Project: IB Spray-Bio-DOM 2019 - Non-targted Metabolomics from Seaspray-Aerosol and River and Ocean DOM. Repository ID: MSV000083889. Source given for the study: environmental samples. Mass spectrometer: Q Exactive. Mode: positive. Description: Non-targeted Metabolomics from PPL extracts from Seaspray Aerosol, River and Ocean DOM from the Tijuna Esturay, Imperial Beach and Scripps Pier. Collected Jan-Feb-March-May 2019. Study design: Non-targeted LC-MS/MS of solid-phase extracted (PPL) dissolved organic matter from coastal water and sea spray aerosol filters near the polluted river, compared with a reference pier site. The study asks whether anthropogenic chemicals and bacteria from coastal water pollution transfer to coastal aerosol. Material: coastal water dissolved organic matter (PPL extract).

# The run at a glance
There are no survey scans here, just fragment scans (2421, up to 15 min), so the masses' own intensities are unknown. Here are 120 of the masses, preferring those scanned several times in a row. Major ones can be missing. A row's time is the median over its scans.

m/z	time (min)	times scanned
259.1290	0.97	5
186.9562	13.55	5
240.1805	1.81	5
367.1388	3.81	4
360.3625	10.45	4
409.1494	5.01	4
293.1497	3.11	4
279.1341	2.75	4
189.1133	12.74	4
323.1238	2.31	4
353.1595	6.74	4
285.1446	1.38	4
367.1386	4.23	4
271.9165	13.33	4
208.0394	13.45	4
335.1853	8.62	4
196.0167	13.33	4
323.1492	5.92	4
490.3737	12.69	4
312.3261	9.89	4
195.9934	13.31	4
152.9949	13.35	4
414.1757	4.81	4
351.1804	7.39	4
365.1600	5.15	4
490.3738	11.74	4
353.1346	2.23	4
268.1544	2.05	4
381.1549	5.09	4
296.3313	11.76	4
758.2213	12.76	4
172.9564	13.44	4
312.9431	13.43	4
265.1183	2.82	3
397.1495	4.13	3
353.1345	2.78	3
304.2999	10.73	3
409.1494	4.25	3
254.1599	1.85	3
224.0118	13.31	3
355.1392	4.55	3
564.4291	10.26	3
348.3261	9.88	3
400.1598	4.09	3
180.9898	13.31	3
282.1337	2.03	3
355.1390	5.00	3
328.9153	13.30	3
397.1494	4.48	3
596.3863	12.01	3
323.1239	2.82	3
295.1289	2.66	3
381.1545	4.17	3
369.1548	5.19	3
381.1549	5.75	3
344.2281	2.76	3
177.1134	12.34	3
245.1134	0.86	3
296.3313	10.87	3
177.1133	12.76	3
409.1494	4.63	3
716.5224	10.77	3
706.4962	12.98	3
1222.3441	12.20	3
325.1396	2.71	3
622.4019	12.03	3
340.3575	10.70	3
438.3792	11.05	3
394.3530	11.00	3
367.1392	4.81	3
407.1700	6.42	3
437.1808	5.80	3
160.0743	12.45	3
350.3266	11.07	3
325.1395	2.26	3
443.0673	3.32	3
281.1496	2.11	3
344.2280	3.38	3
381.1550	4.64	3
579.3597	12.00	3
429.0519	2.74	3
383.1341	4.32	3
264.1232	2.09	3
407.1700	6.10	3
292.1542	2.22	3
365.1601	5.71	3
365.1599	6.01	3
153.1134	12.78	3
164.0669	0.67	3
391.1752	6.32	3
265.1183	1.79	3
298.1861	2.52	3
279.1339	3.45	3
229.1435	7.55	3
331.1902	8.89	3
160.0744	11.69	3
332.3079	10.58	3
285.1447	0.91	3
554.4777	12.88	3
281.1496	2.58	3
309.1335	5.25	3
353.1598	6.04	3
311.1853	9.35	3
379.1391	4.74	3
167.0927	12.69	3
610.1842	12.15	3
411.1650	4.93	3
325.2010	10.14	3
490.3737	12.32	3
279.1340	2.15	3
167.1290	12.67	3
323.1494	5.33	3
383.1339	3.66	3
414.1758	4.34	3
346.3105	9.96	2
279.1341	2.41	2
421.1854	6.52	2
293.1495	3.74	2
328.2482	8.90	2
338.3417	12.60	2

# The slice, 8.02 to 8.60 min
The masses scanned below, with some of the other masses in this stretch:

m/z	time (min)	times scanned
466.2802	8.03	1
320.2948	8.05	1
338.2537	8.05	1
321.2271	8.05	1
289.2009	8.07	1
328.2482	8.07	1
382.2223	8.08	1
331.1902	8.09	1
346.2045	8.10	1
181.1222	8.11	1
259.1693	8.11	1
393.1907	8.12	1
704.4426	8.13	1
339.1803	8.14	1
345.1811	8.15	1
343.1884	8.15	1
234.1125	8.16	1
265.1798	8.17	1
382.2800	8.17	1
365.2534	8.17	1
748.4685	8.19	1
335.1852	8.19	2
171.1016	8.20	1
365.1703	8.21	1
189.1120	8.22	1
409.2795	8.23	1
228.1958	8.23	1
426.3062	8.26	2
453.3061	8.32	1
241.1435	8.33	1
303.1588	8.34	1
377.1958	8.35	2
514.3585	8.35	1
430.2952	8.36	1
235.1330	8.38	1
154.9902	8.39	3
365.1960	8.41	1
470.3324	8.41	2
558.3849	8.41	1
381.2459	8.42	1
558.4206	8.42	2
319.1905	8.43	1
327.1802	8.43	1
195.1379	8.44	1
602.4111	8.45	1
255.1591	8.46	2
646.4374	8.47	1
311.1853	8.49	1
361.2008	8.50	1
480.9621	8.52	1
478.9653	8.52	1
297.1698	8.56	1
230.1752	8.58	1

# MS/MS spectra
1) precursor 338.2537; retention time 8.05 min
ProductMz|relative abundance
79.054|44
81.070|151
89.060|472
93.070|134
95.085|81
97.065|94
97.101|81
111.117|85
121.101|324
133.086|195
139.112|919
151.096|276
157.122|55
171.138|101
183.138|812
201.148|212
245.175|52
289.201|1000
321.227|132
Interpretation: Likely formula C16H32O6 ([M+NH4]+, ion C16H36NO6+). Likely class: Fatty Acyls.
Peak assignments:
79.054 C6H7+
81.070 C6H9+
89.060 C4H9O2+
93.070 C7H9+
95.085 C7H11+
97.065 C6H9O+
97.101 C7H13+
111.117 C8H15+
121.101 C9H13+
133.086 C6H13O3+
139.112 C9H15O+
151.096 C6H15O4+
157.122 C9H17O2+
171.138 C10H19O2+
183.138 C11H19O2+
245.175 C13H25O4+
289.201 C15H29O5+
321.227 C16H33O6+

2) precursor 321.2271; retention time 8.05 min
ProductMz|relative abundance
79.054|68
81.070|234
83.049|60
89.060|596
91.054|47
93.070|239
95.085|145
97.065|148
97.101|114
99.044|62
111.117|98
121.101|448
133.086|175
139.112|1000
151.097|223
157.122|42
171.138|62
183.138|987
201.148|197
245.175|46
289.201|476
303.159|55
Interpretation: Elutes with scan 1, and the two masses fit one molecule, C16H32O6, as [M+NH4]+ there and [M+H]+ here. So this ion is probably C16H33O6+.
Peak assignments:
79.054 C6H7+
81.070 C6H9+
83.049 C5H7O+
89.060 C4H9O2+
91.054 C7H7+
93.070 C7H9+
95.085 C7H11+
97.065 C6H9O+
97.101 C7H13+
99.044 C5H7O2+
111.117 C8H15+
121.101 C9H13+
133.086 C6H13O3+
139.112 C9H15O+
151.097 C6H15O4+
157.122 C9H17O2+
171.138 C10H19O2+
201.148 C11H21O3+
245.175 C13H25O4+
289.201 C15H29O5+

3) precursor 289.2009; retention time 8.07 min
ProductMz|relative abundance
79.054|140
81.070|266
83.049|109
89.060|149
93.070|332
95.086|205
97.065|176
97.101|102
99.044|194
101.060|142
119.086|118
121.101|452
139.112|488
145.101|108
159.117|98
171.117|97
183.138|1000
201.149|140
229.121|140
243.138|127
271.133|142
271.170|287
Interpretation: The ion is C15H29O5+. Likely class: Fatty Acyls. Possibly formed in the source.
Peak assignments:
79.054 C6H7+
81.070 C6H9+
83.049 C5H7O+
89.060 C4H9O2+
93.070 C7H9+
95.086 C7H11+
97.065 C6H9O+
97.101 C7H13+
99.044 C5H7O2+
101.060 C5H9O2+
119.086 C9H11+
121.101 C9H13+
139.112 C9H15O+
145.101 C11H13+
159.117 C12H15+
171.117 C13H15+
183.138 C11H19O2+
201.149 C11H21O3+

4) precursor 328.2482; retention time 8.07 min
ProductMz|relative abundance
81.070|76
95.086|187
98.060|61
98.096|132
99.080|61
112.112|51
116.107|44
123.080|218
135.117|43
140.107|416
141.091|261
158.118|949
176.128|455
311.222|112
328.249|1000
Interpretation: C18H33NO4, [M+H]+: OC1CC(=O)OC(C)CCCCCCCC(=O)NC1CC(C)C or an isomer (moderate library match).
Peak assignments:
112.112 C7H14N+
116.107 C6H14NO+
123.080 C8H11O+
135.117 C10H15+
140.107 C8H14NO+
158.118 C8H16NO2+
176.128 C8H18NO3+
328.249 precursor

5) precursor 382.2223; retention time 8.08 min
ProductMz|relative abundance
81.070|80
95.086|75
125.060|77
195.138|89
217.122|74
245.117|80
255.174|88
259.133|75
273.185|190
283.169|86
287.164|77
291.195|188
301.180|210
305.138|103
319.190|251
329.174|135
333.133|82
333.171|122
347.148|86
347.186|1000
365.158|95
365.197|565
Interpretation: Likely formula C20H28O6 ([M+NH4]+, ion C20H32NO6+).
Peak assignments:
81.070 C6H9+
95.086 C7H11+
125.060 C7H9O2+
195.138 C12H19O2+
217.122 C14H17O2+
255.174 C18H23O+
273.185 C18H25O2+
283.169 C19H23O2+
287.164 C18H23O3+
291.195 C18H27O3+
301.180 C19H25O3+
305.138 C17H21O5+
319.190 C19H27O4+
329.174 C20H25O4+
347.186 C20H27O5+
365.197 C20H29O6+

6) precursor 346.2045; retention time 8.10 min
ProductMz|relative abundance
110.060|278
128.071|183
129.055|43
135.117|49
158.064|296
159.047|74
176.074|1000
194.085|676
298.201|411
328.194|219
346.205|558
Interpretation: Ion formula probably C17H32NO4S+.
Peak assignments:
110.060 C6H8NO+
128.071 C6H10NO2+
129.055 C6H9O3+
135.117 C10H15+
158.064 C7H12NOS+
159.047 C7H11O2S+
176.074 C7H14NO2S+
194.085 C7H16NO3S+
298.201 C16H28NO4+
328.194 C17H30NO3S+
346.205 precursor

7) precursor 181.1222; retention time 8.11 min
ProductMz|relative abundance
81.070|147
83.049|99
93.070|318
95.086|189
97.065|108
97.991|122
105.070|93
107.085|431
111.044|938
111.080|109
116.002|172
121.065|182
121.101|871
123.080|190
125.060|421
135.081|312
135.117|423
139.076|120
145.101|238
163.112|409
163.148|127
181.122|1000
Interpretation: The ion is C11H17O2+.
Peak assignments:
81.070 C6H9+
83.049 C5H7O+
93.070 C7H9+
95.086 C7H11+
97.065 C6H9O+
105.070 C8H9+
107.085 C8H11+
111.044 C6H7O2+
111.080 C7H11O+
121.065 C8H9O+
121.101 C9H13+
123.080 C8H11O+
125.060 C7H9O2+
135.081 C9H11O+
135.117 C10H15+
139.076 C8H11O2+
145.101 C11H13+
163.112 C11H15O+
181.122 precursor

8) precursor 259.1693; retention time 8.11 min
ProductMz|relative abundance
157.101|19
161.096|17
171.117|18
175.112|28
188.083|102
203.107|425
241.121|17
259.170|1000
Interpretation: The ion is C17H23O2+.
Peak assignments:
157.101 C12H13+
161.096 C11H13O+
171.117 C13H15+
175.112 C12H15O+
188.083 C12H12O2+•
203.107 C13H15O2+
259.170 precursor

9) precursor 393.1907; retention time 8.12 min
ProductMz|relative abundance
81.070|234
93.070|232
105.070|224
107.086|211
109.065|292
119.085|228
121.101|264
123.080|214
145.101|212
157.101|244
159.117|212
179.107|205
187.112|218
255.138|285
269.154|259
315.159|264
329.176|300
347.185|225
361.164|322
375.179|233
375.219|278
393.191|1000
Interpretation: Likely formula C21H28O7 ([M+H]+, ion C21H29O7+). Likely class: Prenol lipids.
Peak assignments:
81.070 C6H9+
93.070 C7H9+
105.070 C8H9+
107.086 C8H11+
109.065 C7H9O+
119.085 C9H11+
121.101 C9H13+
123.080 C8H11O+
145.101 C11H13+
157.101 C12H13+
159.117 C12H15+
179.107 C11H15O2+
187.112 C13H15O+
255.138 C17H19O2+
269.154 C18H21O2+
315.159 C19H23O4+
329.176 C20H25O4+
347.185 C20H27O5+
361.164 C20H25O6+
393.191 precursor

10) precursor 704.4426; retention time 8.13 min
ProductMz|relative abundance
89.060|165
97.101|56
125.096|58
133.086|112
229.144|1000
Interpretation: Likely formula C32H62O15 ([M+NH4]+, ion C32H66NO15+). Likely class: Fatty Acyls.
Peak assignments:
89.060 C4H9O2+
97.101 C7H13+
125.096 C8H13O+
133.086 C6H13O3+
229.144 C12H21O4+
Possible structures for C32H62O15 [M+NH4]+ (probability):
COC(=O)CCCCCCCC(=O)OCCOCCOCCOCCOCCOCCOCCOCCOCCOCCOCCO (in silico): 16%
other: 84%

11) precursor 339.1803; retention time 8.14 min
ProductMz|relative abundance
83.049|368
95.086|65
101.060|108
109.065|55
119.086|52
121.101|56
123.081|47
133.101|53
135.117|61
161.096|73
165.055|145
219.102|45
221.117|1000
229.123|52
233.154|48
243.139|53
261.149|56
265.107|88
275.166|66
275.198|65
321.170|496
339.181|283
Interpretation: Likely formula C18H26O6 ([M+H]+, ion C18H27O6+).
Peak assignments:
83.049 C5H7O+
95.086 C7H11+
101.060 C5H9O2+
109.065 C7H9O+
119.086 C9H11+
121.101 C9H13+
123.081 C8H11O+
133.101 C10H13+
135.117 C10H15+
161.096 C11H13O+
165.055 C9H9O3+
219.102 C13H15O3+
221.117 C13H17O3+
229.123 C15H17O2+
233.154 C15H21O2+
243.139 C16H19O2+
261.149 C16H21O3+
265.107 C14H17O5+
321.170 C18H25O5+
339.181 precursor

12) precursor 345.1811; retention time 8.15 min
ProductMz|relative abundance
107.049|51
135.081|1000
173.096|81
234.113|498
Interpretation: The ion is C19H25N2O4+.
Peak assignments:
107.049 C7H7O+
135.081 C9H11O+
173.096 C12H13O+
234.113 C13H16NO3+

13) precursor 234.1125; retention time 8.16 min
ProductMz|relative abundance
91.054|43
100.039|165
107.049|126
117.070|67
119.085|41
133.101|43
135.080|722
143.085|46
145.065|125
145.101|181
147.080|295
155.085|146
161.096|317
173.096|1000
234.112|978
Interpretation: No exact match. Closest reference: Metaxalone, Cc1cc(C)cc(OCC2CNC(=O)O2)c1 ([M+H]+ 222.1125), shifted by +12.0000 (+C). Ion C13H16NO3+, neutral C13H15NO3. The scaffold is a hypothesis.
Peak assignments:
91.054 C7H7+
100.039 C4H6NO2+
107.049 C7H7O+
117.070 C9H9+
119.085 C9H11+
133.101 C10H13+
135.080 C9H11O+
143.085 C11H11+
145.065 C10H9O+
145.101 C11H13+
147.080 C10H11O+
155.085 C12H11+
161.096 C11H13O+
173.096 C12H13O+
234.112 precursor

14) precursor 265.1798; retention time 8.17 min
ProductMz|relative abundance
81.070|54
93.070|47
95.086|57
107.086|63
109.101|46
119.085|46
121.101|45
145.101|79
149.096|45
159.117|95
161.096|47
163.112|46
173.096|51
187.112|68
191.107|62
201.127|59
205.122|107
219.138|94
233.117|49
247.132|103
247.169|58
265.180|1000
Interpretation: The ion is C16H25O3+.
Peak assignments:
81.070 C6H9+
93.070 C7H9+
95.086 C7H11+
107.086 C8H11+
109.101 C8H13+
119.085 C9H11+
121.101 C9H13+
145.101 C11H13+
149.096 C10H13O+
159.117 C12H15+
161.096 C11H13O+
163.112 C11H15O+
187.112 C13H15O+
191.107 C12H15O2+
201.127 C14H17O+
205.122 C13H17O2+
219.138 C14H19O2+
247.169 C16H23O2+
265.180 precursor

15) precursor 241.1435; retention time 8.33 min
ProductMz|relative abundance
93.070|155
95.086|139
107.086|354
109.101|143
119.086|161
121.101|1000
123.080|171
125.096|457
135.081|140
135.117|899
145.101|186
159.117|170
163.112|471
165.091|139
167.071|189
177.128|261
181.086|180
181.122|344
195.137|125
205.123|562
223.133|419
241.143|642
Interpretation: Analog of 3-Butylidene-6,7-dihydroxy-4,5,6,7-tetrahydro-2-benzofuran-1(3H)-one (CCC=Cc1oc(O)c2c1CCC(O)C2O); mass difference +16.0313, +CH4. Likely C13H20O4, observed as [M+H]+. The formula is firmer than the structure.
Peak assignments:
93.070 C7H9+
95.086 C7H11+
107.086 C8H11+
109.101 C8H13+
119.086 C9H11+
121.101 C9H13+
123.080 C8H11O+
125.096 C8H13O+
135.081 C9H11O+
135.117 C10H15+
145.101 C11H13+
159.117 C12H15+
163.112 C11H15O+
165.091 C10H13O2+
177.128 C12H17O+
181.086 C10H13O3+
181.122 C11H17O2+
195.137 C12H19O2+
205.123 C13H17O2+
223.133 C13H19O3+
241.143 precursor

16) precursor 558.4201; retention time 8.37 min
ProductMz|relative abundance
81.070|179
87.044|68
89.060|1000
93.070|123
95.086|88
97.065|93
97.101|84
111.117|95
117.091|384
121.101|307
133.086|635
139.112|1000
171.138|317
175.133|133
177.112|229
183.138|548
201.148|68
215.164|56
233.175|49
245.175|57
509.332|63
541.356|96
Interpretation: Likely formula C27H56O10 ([M+NH4]+, ion C27H60NO10+). Likely class: Organooxygen compounds.
Peak assignments:
81.070 C6H9+
87.044 C4H7O2+
89.060 C4H9O2+
93.070 C7H9+
95.086 C7H11+
97.065 C6H9O+
97.101 C7H13+
111.117 C8H15+
117.091 C6H13O2+
121.101 C9H13+
133.086 C6H13O3+
139.112 C9H15O+
171.138 C10H19O2+
175.133 C9H19O3+
177.112 C8H17O4+
183.138 C11H19O2+
201.148 C11H21O3+
215.164 C12H23O3+
233.175 C12H25O4+
245.175 C13H25O4+

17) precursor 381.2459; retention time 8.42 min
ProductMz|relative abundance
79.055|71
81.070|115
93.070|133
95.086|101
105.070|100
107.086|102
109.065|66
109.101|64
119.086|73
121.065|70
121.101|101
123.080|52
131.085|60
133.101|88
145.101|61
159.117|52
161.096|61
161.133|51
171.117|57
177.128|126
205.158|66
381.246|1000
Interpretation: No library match. Tentative formulas, best first: C22H37O3S+ 0.56. If C22H37O3S+: assigned ions: 205.158 C14H21O+, 177.128 C12H17O+, 171.117 C13H15+, 161.133 C12H17+, 161.096 C11H13O+, 159.117 C12H15+, 145.101 C11H13+, 133.101 C10H13+, 131.085 C10H11+, 123.080 C8H11O+, 121.101 C9H13+, 121.065 C8H9O+, 119.086 C9H11+, 109.101 C8H13+, 109.065 C7H9O+, 107.086 C8H11+, 105.070 C8H9+, 95.086 C7H11+, 93.070 C7H9+, 81.070 C6H9+, 79.055 C6H7+.

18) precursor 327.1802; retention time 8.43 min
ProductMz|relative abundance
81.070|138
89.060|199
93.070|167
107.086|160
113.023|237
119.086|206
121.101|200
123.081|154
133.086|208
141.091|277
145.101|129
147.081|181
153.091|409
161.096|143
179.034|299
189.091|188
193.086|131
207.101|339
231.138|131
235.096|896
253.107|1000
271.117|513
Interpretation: Likely formula C17H26O6 ([M+H]+, ion C17H27O6+).
Peak assignments:
81.070 C6H9+
89.060 C4H9O2+
93.070 C7H9+
107.086 C8H11+
113.023 C5H5O3+
119.086 C9H11+
121.101 C9H13+
123.081 C8H11O+
133.086 C6H13O3+
141.091 C8H13O2+
145.101 C11H13+
147.081 C10H11O+
153.091 C9H13O2+
161.096 C11H13O+
179.034 C9H7O4+
193.086 C11H13O3+
231.138 C15H19O2+
253.107 C13H17O5+
271.117 C13H19O6+

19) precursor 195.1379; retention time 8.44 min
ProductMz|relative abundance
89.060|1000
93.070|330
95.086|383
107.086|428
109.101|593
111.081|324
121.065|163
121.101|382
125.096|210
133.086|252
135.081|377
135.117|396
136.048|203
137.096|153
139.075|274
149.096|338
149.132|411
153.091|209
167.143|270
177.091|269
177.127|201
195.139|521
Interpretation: Likely formula C12H18O2 ([M+H]+, ion C12H19O2+).
Peak assignments:
93.070 C7H9+
95.086 C7H11+
107.086 C8H11+
109.101 C8H13+
111.081 C7H11O+
121.065 C8H9O+
121.101 C9H13+
125.096 C8H13O+
135.081 C9H11O+
135.117 C10H15+
137.096 C9H13O+
139.075 C8H11O2+
149.096 C10H13O+
149.132 C11H17+
153.091 C9H13O2+
167.143 C11H19O+
177.127 C12H17O+
195.139 precursor

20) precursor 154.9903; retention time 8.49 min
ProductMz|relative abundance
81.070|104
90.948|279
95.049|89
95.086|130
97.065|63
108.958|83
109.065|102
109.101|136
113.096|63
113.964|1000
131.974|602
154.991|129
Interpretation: Reads as iron adduct ion (FeC4H7N2O+).

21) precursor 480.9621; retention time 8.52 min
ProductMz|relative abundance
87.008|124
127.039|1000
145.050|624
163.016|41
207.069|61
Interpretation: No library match. No confident formula. By mass alone: 145.050 C6H9O4+, 127.039 C6H7O3+, 87.008 C3H3O3+.

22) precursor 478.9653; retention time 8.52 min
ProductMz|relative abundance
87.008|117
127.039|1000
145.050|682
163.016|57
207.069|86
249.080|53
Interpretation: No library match. No confident formula. By mass alone: 145.050 C6H9O4+, 127.039 C6H7O3+, 87.008 C3H3O3+.

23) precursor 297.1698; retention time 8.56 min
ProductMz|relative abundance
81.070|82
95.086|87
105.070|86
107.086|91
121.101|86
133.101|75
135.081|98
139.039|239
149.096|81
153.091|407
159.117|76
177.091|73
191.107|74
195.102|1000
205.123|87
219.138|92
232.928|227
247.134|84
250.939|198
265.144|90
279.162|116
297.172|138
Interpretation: Likely formula C16H24O5 ([M+H]+, ion C16H25O5+).
Peak assignments:
81.070 C6H9+
95.086 C7H11+
105.070 C8H9+
107.086 C8H11+
121.101 C9H13+
133.101 C10H13+
135.081 C9H11O+
139.039 C7H7O3+
149.096 C10H13O+
153.091 C9H13O2+
159.117 C12H15+
177.091 C11H13O2+
191.107 C12H15O2+
195.102 C11H15O3+
205.123 C13H17O2+
219.138 C14H19O2+
247.134 C15H19O3+
265.144 C15H21O4+
297.172 precursor

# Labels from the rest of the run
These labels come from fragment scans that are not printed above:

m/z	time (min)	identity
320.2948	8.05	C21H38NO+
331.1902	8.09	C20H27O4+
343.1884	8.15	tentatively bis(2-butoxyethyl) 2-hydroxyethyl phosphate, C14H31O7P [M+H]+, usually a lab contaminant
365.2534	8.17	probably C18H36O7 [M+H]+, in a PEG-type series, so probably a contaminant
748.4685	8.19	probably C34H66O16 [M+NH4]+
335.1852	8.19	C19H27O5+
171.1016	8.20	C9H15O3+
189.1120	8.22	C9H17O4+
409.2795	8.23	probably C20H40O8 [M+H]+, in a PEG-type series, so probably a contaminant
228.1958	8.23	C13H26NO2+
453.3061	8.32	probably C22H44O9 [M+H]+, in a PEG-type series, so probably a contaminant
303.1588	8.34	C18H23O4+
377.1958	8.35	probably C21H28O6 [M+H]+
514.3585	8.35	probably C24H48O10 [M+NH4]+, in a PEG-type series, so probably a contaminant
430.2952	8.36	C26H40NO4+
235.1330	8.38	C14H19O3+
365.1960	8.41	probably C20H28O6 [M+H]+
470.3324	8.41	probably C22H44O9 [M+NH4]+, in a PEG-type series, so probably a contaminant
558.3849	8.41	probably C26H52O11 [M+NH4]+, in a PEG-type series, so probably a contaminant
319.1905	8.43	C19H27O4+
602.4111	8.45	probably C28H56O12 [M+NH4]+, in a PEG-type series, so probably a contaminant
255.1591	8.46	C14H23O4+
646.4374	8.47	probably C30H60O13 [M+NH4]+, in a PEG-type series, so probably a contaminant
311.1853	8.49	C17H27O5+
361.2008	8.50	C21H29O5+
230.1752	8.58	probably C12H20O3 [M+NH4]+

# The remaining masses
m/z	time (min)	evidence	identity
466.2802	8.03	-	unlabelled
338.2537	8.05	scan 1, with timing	probably [M+NH4]+ of the molecule that gives 321.2271 (C16H32O6), in a PEG-type series, so probably a contaminant
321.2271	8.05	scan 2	probably C16H32O6 [M+H]+, in a PEG-type series, so probably a contaminant
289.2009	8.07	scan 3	C15H29O5+
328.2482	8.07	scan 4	tentatively CC(C)CC1NC(=O)CCCCCCCC(C)OC(=O)CC1O or an isomer, C18H33NO4 [M+H]+
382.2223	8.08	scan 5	probably C20H28O6 [M+NH4]+
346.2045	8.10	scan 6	tentatively C17H32NO4S+
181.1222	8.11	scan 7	C11H17O2+
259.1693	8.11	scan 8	C17H23O2+
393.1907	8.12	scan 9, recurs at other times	probably C21H28O7 [M+H]+ (perhaps background, or a peak's tail)
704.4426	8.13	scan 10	probably C32H62O15 [M+NH4]+
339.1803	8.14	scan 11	probably C18H26O6 [M+H]+
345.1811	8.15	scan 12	C19H25N2O4+
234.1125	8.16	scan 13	probably C13H15NO3 [M+H]+
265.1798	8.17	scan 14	C16H25O3+
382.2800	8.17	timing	probably [M+NH4]+ of the molecule that gives 365.2534 (C18H36O7), in a PEG-type series, so probably a contaminant
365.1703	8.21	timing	probably [M+Na]+ of the molecule that gives 343.1884 (tentatively bis(2-butoxyethyl) 2-hydroxyethyl phosphate), usually a lab contaminant
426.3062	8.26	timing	probably [M+NH4]+ of the molecule that gives 409.2795 (C20H40O8), in a PEG-type series, so probably a contaminant
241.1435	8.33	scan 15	probably C13H20O4 [M+H]+
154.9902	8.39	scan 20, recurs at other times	probably an iron adduct ion (perhaps background, or a peak's tail)
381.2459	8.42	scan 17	unlabelled
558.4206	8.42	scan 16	probably C27H56O10 [M+NH4]+
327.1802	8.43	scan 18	probably C17H26O6 [M+H]+
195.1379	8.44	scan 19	probably C12H18O2 [M+H]+
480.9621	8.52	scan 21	unlabelled
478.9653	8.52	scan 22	unlabelled
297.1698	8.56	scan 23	probably C16H24O5 [M+H]+

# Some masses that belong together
- At 8.05 min, 2 masses probably come from one molecule, C16H32O6, in a PEG-type series, so probably a contaminant: 321.2271 [M+H]+ and 338.2537 [M+NH4]+.
- At 8.15 min, 2 masses probably come from one molecule, tentatively bis(2-butoxyethyl) 2-hydroxyethyl phosphate (C14H31O7P), usually a lab contaminant: 343.1884 [M+H]+ and 365.1703 [M+Na]+.
- At 8.17 min, 2 masses probably come from one molecule, C18H36O7, in a PEG-type series, so probably a contaminant: 365.2534 [M+H]+ and 382.2800 [M+NH4]+.
- At 8.23 min, 2 masses probably come from one molecule, C20H40O8, in a PEG-type series, so probably a contaminant: 409.2795 [M+H]+ and 426.3062 [M+NH4]+.